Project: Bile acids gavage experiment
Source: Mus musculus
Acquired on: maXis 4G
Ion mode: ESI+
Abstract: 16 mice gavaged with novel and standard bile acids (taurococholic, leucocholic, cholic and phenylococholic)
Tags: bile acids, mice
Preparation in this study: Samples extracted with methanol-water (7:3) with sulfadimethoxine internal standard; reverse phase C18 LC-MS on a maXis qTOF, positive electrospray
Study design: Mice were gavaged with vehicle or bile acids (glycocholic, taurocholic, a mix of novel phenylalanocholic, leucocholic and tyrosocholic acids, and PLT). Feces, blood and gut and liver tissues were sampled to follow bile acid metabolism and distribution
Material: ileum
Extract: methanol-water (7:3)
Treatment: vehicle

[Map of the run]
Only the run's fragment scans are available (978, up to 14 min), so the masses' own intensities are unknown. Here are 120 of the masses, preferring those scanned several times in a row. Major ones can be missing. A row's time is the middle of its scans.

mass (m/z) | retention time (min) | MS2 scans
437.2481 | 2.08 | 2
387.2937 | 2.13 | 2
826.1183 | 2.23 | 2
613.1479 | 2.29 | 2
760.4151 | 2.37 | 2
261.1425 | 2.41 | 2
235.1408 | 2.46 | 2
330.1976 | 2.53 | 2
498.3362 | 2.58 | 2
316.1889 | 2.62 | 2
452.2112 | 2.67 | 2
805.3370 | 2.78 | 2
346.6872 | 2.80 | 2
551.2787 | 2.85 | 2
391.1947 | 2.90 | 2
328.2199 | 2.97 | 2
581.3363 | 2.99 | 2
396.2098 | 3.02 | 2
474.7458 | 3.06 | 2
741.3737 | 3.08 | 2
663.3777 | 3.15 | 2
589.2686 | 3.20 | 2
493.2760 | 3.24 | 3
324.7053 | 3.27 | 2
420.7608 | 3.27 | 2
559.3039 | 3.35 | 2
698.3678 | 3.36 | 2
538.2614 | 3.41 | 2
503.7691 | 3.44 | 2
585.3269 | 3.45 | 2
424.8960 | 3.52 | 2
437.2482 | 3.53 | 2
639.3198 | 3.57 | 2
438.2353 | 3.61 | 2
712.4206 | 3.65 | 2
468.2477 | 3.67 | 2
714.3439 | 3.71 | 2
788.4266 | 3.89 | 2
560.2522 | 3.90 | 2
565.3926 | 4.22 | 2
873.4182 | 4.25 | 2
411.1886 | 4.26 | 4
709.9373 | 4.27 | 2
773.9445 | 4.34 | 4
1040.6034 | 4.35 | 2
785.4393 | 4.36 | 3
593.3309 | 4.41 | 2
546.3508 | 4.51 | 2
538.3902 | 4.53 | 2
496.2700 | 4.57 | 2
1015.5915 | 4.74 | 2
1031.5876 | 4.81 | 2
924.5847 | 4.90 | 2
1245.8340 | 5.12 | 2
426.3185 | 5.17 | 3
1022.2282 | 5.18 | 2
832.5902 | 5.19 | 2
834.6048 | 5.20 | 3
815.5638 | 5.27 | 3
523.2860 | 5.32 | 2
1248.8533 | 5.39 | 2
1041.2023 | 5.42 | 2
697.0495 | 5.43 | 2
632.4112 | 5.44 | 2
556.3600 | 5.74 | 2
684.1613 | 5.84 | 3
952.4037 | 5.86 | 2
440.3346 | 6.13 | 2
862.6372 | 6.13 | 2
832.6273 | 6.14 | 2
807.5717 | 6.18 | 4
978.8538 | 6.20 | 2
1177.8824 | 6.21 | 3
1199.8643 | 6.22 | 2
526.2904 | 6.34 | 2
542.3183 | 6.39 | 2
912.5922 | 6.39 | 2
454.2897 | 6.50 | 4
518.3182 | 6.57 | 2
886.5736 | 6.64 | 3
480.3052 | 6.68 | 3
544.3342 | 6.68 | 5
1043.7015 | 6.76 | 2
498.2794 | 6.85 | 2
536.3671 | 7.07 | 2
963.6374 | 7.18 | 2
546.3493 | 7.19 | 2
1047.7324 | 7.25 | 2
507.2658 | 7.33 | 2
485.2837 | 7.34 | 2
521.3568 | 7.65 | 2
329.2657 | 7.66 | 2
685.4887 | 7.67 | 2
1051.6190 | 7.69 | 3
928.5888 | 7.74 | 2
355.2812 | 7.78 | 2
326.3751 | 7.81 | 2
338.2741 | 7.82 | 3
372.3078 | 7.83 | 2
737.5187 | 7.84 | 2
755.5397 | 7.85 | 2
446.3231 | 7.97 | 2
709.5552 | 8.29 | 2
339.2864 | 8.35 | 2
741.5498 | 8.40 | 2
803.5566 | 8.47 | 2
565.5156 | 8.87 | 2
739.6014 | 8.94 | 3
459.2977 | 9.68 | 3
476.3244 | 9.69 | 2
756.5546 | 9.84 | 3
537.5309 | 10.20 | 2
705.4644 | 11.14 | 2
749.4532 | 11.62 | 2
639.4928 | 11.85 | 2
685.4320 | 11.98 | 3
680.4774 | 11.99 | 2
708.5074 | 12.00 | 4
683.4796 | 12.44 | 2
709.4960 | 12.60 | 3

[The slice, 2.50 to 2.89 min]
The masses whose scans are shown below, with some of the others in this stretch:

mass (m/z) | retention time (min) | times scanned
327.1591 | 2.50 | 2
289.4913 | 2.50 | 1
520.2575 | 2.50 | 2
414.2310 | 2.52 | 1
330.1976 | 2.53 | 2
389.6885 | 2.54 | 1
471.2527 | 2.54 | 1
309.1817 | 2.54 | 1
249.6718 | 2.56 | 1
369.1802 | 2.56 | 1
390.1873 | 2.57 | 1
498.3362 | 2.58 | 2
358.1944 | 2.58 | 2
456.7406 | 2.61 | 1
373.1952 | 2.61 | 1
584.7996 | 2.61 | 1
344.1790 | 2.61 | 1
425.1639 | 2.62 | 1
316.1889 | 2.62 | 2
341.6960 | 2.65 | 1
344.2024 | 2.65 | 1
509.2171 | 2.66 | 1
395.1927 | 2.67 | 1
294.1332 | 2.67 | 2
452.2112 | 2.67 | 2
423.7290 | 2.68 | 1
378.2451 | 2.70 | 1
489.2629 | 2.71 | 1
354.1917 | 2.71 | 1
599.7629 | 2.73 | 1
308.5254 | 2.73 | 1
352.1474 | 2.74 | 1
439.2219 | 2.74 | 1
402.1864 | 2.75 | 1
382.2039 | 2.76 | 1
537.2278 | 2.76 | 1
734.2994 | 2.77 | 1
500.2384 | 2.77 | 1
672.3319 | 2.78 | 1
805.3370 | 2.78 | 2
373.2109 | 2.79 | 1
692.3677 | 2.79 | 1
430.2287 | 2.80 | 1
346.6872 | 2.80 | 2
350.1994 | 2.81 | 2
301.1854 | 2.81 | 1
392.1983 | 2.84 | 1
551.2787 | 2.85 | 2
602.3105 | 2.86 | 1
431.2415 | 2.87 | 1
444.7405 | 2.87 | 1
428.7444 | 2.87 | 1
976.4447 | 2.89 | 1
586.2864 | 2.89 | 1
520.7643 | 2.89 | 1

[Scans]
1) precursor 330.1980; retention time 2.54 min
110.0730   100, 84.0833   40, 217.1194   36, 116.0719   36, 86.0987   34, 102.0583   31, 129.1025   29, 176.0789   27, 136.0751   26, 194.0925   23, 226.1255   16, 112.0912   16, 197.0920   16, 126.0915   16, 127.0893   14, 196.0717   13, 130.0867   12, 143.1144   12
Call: Small ions: 130.0867 C6H12NO2+, 129.1025 C6H13N2O+.

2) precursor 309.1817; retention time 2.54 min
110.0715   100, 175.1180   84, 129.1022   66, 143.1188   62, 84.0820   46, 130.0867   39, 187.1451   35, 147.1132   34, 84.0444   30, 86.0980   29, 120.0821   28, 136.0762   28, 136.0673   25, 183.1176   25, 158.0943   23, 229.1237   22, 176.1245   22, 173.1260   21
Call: Small ions: 143.1188 C7H15N2O+, 136.0762 C8H10NO+, 130.0867 C6H12NO2+, 84.0444 C4H6NO+. Possible markers: 136.0762 (tyrosine immonium), 84.0444 (glutamate or glutamine fragment).

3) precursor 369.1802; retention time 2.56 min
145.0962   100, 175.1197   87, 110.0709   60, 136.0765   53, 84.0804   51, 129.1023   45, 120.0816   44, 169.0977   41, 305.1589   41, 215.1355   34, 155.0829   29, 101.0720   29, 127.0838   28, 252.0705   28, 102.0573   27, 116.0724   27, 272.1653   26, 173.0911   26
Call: Small ions: 145.0962 C6H13N2O2+, 136.0765 C8H10NO+, 120.0816 C8H10N+, 110.0709 C5H8N3+, 84.0804 C5H10N+. Possible markers: 136.0765 (tyrosine immonium), 120.0816 (phenylalanine immonium), 110.0709 (histidine immonium).

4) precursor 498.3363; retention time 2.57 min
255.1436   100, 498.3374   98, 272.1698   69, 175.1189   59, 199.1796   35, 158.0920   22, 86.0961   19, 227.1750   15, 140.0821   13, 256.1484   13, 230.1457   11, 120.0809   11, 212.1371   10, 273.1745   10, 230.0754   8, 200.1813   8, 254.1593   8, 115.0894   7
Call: Ion C23H44N7O5+, likely [M+H]+ of C23H43N7O5; structure open. Likely class: Polypeptides.
Candidates for C23H43N7O5 [M+H]+, with the chance of each:
- CCC(C)C(N)C(=O)NC(C(=O)N1CCCC1C(=O)NC(CCCNC(=N)N)C(=O)O)C(C)CC (in silico) 0.05
- CCC(C)C(NC(=O)C(N)CC(C)C)C(=O)N1CCCC1C(=O)NC(CCCNC(=N)N)C(=O)O (in silico) 0.03
- CCC(C)C(N)C(=O)NC(CC(C)C)C(=O)N1CCCC1C(=O)NC(CCCNC(=N)N)C(=O)O (in silico) 0.03
- something else 0.89
Peaks:
- 86.0961: C5H12N+
- 120.0809: C8H10N+
- 140.0821: C6H10N3O+
- 158.0920: C6H12N3O2+
- 175.1189: C6H15N4O2+
- 199.1796: C11H23N2O+
- 212.1371: C8H16N6O+•
- 227.1750: C12H23N2O2+
- 498.3374: C23H44N7O5+ precursor

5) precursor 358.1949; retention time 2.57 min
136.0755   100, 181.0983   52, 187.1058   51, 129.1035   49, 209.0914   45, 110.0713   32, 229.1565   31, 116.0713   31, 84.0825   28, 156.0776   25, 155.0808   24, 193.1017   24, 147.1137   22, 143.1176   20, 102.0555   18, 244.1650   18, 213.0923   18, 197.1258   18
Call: Small ions: 116.0713 C5H10NO2+, 102.0555 C4H8NO2+.

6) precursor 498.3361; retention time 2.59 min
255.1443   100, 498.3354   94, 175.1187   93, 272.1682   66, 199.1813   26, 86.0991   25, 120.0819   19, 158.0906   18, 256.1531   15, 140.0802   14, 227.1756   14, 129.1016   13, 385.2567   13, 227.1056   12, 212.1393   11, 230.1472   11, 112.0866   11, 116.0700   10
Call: Small ions: 116.0700 C5H10NO2+, 112.0866 C5H10N3+.

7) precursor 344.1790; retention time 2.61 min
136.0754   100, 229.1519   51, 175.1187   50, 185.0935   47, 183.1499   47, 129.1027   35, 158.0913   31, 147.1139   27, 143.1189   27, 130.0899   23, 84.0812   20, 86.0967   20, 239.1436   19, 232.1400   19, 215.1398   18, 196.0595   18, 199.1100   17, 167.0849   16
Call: Ion formula C15H26N3O6+; adduct and structure open. A better scan would help confirm this.

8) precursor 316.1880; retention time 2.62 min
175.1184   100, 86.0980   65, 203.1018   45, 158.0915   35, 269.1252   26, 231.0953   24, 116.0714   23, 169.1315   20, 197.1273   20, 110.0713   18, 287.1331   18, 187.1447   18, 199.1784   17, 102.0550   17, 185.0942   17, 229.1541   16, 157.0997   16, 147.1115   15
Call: Small ions: 116.0714 C5H10NO2+, 102.0550 C4H8NO2+.

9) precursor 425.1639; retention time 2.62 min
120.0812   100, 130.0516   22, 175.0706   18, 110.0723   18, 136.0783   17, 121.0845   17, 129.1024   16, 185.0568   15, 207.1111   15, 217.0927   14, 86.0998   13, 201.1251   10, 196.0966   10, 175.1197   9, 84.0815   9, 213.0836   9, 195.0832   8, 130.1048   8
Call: Small ions: 129.1024 C6H13N2O+, 120.0812 C8H10N+, 84.0815 C5H10N+. Possible markers: 120.0812 (phenylalanine immonium).

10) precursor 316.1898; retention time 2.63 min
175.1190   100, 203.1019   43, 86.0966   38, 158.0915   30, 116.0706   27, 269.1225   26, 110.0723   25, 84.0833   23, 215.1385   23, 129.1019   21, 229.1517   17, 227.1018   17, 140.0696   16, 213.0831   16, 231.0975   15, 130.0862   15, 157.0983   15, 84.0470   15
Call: Small ions: 116.0706 C5H10NO2+, 86.0966 C5H12N+. Possible markers: 86.0966 (leucine or isoleucine immonium).

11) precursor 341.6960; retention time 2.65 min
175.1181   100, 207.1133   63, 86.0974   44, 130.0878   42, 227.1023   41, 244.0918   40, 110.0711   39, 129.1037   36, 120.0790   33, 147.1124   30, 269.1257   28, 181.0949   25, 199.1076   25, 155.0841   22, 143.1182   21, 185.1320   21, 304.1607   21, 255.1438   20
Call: Small ions: 110.0711 C5H8N3+, 86.0974 C5H12N+. Possible markers: 110.0711 (histidine immonium), 86.0974 (leucine or isoleucine immonium).

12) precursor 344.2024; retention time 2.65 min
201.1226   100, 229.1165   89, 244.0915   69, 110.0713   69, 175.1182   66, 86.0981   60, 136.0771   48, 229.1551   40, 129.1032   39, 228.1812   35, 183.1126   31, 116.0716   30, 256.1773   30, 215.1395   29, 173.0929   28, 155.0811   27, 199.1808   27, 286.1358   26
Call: Small ions: 129.1032 C6H13N2O+, 116.0716 C5H10NO2+.

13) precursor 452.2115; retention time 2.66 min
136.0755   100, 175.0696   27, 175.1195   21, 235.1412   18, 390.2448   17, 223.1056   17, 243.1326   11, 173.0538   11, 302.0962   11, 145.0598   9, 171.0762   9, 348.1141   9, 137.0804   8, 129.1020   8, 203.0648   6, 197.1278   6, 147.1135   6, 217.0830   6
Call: Ion formula probably C20H30N5O7+. A better scan would help confirm this.
Peaks:
- 129.1020: C6H13N2O+
- 136.0755: C8H10NO+
- 145.0598: C5H9N2O3+
- 147.1135: C6H15N2O2+
- 171.0762: C7H11N2O3+
- 175.1195: C6H15N4O2+
- 197.1278: C10H17N2O2+
- 217.0830: C8H13N2O5+

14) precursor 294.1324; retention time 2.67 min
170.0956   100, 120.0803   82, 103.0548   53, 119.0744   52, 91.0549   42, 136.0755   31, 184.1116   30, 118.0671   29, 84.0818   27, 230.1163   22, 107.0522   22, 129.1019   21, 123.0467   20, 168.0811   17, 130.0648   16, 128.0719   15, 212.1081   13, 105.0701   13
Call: Ion C15H20NO5+, likely [M+H]+ of C15H19NO5; structure open. A better scan would help confirm this.
Candidates for C15H19NO5 [M+H]+, with the chance of each:
- CC(=O)C(CCC(=O)O)NC(Cc1ccccc1)C(=O)O (in silico) 0.15
- something else 0.85
Peaks:
- 91.0549: C7H7+
- 103.0548: C8H7+
- 105.0701: C8H9+
- 120.0803: C8H10N+
- 130.0648: C9H8N+
- 136.0755: C8H10NO+
- 168.0811: C12H10N+
- 170.0956: C12H12N+
- 184.1116: C13H14N+
- 212.1081: C14H14NO+
- 230.1163: C14H16NO2+ (loss of CH2O2 + H2O)

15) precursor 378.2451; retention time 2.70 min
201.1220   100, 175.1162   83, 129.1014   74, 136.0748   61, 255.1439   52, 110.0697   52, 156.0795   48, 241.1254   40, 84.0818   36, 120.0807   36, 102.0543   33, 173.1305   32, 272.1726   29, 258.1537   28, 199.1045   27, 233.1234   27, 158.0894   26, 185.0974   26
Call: Small ions: 120.0807 C8H10N+, 102.0543 C4H8NO2+. Possible markers: 120.0807 (phenylalanine immonium).

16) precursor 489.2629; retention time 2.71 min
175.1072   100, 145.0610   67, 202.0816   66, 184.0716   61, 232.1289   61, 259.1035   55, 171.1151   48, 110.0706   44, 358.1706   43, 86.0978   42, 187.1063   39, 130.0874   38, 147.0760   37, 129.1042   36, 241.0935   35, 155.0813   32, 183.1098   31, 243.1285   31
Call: Small ions: 147.0760 C5H11N2O3+, 110.0706 C5H8N3+. Possible markers: 110.0706 (histidine immonium).

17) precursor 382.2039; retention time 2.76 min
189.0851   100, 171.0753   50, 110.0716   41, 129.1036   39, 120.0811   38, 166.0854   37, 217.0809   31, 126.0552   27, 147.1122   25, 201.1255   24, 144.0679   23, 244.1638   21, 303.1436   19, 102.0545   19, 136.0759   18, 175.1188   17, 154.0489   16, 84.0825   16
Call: Small ions: 147.1122 C6H15N2O2+, 136.0759 C8H10NO+, 126.0552 C6H8NO2+, 120.0811 C8H10N+, 102.0545 C4H8NO2+. Possible markers: 136.0759 (tyrosine immonium), 120.0811 (phenylalanine immonium).

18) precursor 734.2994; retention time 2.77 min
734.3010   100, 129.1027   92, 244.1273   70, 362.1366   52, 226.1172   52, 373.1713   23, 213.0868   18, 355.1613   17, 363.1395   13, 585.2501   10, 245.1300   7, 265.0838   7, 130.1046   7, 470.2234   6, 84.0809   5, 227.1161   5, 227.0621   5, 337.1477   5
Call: Ion C29H48N7O13S+, likely [M+H]+ of C29H47N7O13S; structure open.
Peaks:
- 84.0809: C5H10N+
- 129.1027: C6H13N2O+
- 213.0868: C9H13N2O4+
- 227.0621: C4H11N4O7+
- 734.3010: C29H48N7O13S+ precursor

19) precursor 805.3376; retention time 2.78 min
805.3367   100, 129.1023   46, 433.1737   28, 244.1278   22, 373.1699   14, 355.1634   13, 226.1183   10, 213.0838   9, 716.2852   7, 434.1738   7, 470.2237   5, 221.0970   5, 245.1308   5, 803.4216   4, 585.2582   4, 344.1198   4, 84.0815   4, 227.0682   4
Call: Ion formula probably C32H53N8O14S+.
Peaks:
- 84.0815: C5H10N+
- 129.1023: C6H13N2O+
- 221.0970: C16H13O+
- 226.1183: C10H16N3O3+
- 716.2852: C30H46N5O13S+ (loss of C2H7N3O)
- 805.3367: C32H53N8O14S+ precursor

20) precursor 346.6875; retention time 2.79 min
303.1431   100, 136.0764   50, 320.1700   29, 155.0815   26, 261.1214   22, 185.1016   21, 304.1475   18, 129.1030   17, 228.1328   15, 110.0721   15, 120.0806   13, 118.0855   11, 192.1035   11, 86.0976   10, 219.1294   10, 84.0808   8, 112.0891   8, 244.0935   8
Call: Small ions: 136.0764 C8H10NO+, 129.1030 C6H13N2O+, 120.0806 C8H10N+, 118.0855 C5H12NO2+, 84.0808 C5H10N+. Possible markers: 136.0764 (tyrosine immonium).

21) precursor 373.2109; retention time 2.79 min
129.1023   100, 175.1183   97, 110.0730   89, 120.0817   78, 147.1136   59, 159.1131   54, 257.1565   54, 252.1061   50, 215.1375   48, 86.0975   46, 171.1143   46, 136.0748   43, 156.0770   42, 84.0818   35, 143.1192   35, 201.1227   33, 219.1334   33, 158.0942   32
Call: Small ions: 120.0817 C8H10N+, 84.0818 C5H10N+. Possible markers: 120.0817 (phenylalanine immonium), 84.0818 (lysine or pipecolate immonium).

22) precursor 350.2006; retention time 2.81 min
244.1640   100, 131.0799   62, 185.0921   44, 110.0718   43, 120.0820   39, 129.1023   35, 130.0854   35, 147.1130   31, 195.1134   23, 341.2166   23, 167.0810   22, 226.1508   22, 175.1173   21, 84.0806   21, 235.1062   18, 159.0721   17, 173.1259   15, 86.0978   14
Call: Ion formula probably C16H29N3NaO4+. The call may need more than this one scan.
Peaks:
- 84.0806: C5H10N+
- 110.0718: C5H8N3+
- 129.1023: C6H13N2O+
- 130.0854: C6H12NO2+
- 147.1130: C6H15N2O2+
- 167.0810: C8H11N2O2+
- 185.0921: C8H13N2O3+
- 235.1062: C10H16N2NaO3+
- 244.1640: C9H23N3NaO3+

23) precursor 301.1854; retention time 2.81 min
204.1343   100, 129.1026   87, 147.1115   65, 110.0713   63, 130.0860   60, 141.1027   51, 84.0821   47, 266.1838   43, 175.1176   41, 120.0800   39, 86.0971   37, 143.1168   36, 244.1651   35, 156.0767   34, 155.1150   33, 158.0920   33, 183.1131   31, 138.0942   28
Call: Small ions: 158.0920 C6H12N3O2+, 129.1026 C6H13N2O+, 120.0800 C8H10N+, 86.0971 C5H12N+. Possible markers: 120.0800 (phenylalanine immonium), 86.0971 (leucine or isoleucine immonium).

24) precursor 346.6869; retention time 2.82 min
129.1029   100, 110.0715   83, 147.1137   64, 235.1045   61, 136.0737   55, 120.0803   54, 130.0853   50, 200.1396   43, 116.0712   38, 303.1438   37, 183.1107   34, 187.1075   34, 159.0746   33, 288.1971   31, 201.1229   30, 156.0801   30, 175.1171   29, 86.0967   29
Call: Small ions: 129.1029 C6H13N2O+, 120.0803 C8H10N+, 116.0712 C5H10NO2+, 86.0967 C5H12N+. Possible markers: 120.0803 (phenylalanine immonium), 86.0967 (leucine or isoleucine immonium).

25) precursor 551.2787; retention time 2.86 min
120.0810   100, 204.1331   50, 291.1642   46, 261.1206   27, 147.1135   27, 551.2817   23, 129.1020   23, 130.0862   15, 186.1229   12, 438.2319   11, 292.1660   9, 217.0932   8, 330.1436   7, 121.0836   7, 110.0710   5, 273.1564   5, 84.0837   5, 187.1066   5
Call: Ion C25H39N6O8+, likely [M+H]+ of C25H38N6O8; structure open. Likely class: Polypeptides.
Candidates for C25H38N6O8 [M+H]+, with the chance of each:
- CC(=O)NC(C)C(=O)NC(Cc1ccccc1)C(=O)NC(CO)C(=O)NCC(=O)NC(CCCCN)C(=O)O (in silico) 0.23
- something else 0.77
Peaks:
- 110.0710: C5H8N3+
- 120.0810: C8H10N+
- 129.1020: C6H13N2O+
- 130.0862: C6H12NO2+
- 147.1135: C6H15N2O2+
- 186.1229: C8H16N3O2+
- 217.0932: C7H13N4O4+
- 273.1564: C11H21N4O4+
- 330.1436: C17H20N3O4+
- 551.2817: C25H39N6O8+ precursor

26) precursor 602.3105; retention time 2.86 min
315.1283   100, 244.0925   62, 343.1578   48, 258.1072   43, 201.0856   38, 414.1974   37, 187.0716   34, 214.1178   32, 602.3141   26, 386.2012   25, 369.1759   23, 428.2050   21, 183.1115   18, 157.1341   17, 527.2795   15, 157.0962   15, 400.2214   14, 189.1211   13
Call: Ion C25H44N7O10+, likely [M+H]+ of C25H43N7O10; structure open. Likely class: Polypeptides.
Peaks:
- 157.1341: C8H17N2O+
- 183.1115: C7H13N5O+•
- 201.0856: C6H11N5O3+•
- 214.1178: C9H16N3O3+
- 244.0925: C9H14N3O5+
- 414.1974: C17H28N5O7+
- 527.2795: C23H39N6O8+ (loss of C2H5NO2)
- 602.3141: C25H44N7O10+ precursor

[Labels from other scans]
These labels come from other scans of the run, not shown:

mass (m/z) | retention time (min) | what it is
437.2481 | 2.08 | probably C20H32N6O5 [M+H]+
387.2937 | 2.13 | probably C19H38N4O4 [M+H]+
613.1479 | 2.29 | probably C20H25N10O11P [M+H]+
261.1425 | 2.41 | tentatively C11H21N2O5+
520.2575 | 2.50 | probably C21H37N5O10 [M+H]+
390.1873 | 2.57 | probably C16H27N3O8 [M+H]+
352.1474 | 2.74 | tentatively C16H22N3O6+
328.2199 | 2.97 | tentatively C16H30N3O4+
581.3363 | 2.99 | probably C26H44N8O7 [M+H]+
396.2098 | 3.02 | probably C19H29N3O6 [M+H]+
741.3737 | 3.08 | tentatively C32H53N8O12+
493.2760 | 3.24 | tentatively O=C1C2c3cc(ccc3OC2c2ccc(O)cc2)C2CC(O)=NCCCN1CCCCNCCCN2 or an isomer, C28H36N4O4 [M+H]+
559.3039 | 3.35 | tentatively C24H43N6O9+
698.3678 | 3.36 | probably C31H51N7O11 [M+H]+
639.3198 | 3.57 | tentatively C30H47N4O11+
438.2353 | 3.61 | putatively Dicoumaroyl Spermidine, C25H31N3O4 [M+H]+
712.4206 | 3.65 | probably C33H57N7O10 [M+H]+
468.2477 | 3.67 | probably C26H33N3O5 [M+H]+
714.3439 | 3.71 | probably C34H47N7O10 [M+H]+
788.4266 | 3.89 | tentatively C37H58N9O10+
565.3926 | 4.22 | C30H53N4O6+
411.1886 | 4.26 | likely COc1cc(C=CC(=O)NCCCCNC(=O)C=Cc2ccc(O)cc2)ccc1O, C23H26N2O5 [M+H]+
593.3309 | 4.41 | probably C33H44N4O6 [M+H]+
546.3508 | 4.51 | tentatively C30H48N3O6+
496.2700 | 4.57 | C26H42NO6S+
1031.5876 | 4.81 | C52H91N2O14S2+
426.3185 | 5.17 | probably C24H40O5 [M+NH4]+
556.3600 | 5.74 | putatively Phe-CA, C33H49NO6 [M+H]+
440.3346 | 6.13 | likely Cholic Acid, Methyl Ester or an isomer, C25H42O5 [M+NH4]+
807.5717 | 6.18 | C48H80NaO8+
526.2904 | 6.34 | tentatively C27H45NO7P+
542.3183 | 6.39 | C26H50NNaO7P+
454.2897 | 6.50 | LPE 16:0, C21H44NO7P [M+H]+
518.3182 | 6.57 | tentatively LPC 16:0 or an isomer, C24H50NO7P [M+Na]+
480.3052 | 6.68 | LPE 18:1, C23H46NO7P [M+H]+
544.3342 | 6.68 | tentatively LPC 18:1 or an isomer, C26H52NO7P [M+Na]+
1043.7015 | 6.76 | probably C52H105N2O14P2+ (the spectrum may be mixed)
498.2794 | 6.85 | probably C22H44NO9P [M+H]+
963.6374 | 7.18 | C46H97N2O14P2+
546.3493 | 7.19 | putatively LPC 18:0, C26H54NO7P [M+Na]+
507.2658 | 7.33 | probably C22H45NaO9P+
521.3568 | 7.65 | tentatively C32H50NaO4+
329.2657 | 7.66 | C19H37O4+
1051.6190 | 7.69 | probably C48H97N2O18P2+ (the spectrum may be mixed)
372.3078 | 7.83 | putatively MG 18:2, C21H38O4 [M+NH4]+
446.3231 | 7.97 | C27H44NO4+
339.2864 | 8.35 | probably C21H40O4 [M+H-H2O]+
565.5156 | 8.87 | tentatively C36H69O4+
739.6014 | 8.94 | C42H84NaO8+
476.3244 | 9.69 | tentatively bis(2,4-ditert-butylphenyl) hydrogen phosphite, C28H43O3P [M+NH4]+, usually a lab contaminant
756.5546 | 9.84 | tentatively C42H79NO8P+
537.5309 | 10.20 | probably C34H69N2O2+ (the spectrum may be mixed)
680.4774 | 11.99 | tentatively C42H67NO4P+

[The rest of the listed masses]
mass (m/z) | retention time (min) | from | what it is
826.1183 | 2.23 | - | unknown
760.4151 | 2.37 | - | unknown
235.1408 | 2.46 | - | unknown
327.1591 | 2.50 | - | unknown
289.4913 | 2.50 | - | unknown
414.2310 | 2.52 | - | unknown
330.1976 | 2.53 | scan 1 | unknown
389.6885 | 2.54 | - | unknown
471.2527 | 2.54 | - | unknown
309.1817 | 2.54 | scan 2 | unknown
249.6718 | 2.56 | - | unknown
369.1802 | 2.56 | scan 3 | unknown
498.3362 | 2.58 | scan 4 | probably C23H43N7O5 [M+H]+
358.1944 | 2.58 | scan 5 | unknown
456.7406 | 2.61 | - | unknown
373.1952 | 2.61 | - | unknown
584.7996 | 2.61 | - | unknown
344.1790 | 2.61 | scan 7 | probably C15H26N3O6+
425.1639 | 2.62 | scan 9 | unknown
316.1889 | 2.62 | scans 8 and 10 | unknown
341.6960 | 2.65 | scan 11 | unknown
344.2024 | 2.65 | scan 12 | unknown
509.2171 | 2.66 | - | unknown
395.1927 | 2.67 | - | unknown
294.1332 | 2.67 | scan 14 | probably C15H19NO5 [M+H]+
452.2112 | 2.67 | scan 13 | tentatively C20H30N5O7+
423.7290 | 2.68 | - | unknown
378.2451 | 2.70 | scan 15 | unknown
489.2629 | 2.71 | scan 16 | unknown
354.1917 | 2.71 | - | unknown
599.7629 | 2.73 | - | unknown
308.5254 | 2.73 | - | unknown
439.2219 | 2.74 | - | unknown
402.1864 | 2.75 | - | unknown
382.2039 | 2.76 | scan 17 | unknown
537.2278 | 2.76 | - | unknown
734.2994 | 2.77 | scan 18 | probably C29H47N7O13S [M+H]+
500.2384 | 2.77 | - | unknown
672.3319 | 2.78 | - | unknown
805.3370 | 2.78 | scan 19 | tentatively C32H53N8O14S+
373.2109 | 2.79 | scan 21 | unknown
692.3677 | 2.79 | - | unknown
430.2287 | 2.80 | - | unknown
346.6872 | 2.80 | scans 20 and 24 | unknown
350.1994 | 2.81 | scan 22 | tentatively C16H29N3NaO4+
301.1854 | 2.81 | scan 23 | unknown
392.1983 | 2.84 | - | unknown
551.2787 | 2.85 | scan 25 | probably C25H38N6O8 [M+H]+
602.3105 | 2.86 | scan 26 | probably C25H43N7O10 [M+H]+
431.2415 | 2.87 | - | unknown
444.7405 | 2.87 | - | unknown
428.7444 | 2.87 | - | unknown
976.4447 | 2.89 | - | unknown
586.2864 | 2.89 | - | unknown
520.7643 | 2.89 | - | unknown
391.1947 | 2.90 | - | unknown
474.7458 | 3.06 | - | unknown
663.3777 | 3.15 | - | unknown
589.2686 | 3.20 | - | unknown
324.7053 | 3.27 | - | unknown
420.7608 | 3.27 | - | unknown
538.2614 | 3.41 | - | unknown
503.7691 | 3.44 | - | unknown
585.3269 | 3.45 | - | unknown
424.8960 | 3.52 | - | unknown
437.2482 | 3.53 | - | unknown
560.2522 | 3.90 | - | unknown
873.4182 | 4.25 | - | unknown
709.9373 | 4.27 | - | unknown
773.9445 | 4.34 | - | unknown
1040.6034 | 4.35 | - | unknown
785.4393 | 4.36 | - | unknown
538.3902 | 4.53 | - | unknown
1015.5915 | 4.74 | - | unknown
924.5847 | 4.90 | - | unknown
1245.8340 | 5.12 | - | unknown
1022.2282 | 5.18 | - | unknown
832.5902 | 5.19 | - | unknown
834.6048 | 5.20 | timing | probably [2M+NH4]+ of the molecule that gives 426.3185 (C24H40O5)
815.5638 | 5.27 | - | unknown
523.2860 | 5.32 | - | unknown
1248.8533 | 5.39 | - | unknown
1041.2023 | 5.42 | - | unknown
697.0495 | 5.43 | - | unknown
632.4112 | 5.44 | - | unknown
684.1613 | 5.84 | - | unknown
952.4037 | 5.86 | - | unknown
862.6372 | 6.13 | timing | probably [2M+NH4]+ of the molecule that gives 440.3346 (likely Cholic Acid, Methyl Ester or an isomer)
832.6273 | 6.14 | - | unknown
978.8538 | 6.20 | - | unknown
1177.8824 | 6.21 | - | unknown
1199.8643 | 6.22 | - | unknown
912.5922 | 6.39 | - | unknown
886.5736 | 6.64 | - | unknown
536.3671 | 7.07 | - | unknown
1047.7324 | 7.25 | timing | probably [2M+H]+ of the molecule that gives 546.3493 (putatively LPC 18:0)
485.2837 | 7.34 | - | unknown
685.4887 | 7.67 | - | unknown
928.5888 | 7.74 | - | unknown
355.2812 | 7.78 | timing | probably [M+H]+ of the molecule that gives 372.3078 (putatively MG 18:2)
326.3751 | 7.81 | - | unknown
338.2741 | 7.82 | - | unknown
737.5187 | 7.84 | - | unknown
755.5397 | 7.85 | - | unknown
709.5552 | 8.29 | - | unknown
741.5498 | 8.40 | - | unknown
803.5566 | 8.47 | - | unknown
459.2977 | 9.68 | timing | probably [M+H]+ of the molecule that gives 476.3244 (C28H43O3P), usually a lab contaminant
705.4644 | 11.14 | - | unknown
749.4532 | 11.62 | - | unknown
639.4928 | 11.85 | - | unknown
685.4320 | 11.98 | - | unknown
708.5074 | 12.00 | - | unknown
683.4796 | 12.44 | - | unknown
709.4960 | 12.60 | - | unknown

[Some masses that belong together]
- At 5.17 min, 2 masses probably come from one molecule, C24H40O5: 426.3185 [M+NH4]+ and 834.6048 [2M+NH4]+.
- At 6.13 min, 2 masses probably come from one molecule, likely Cholic Acid, Methyl Ester or an isomer (C25H42O5): 440.3346 [M+NH4]+ and 862.6372 [2M+NH4]+.
- At 7.19 min, 2 masses probably come from one molecule, putatively LPC 18:0 (C26H54NO7P): 546.3493 [M+Na]+ and 1047.7324 [2M+H]+.
- At 7.83 min, 2 masses probably come from one molecule, putatively MG 18:2 (C21H38O4): 372.3078 [M+NH4]+ and 355.2812 [M+H]+.
- At 9.69 min, 2 masses probably come from one molecule, tentatively bis(2,4-ditert-butylphenyl) hydrogen phosphite (C28H43O3P), usually a lab contaminant: 476.3244 [M+NH4]+ and 459.2977 [M+H]+.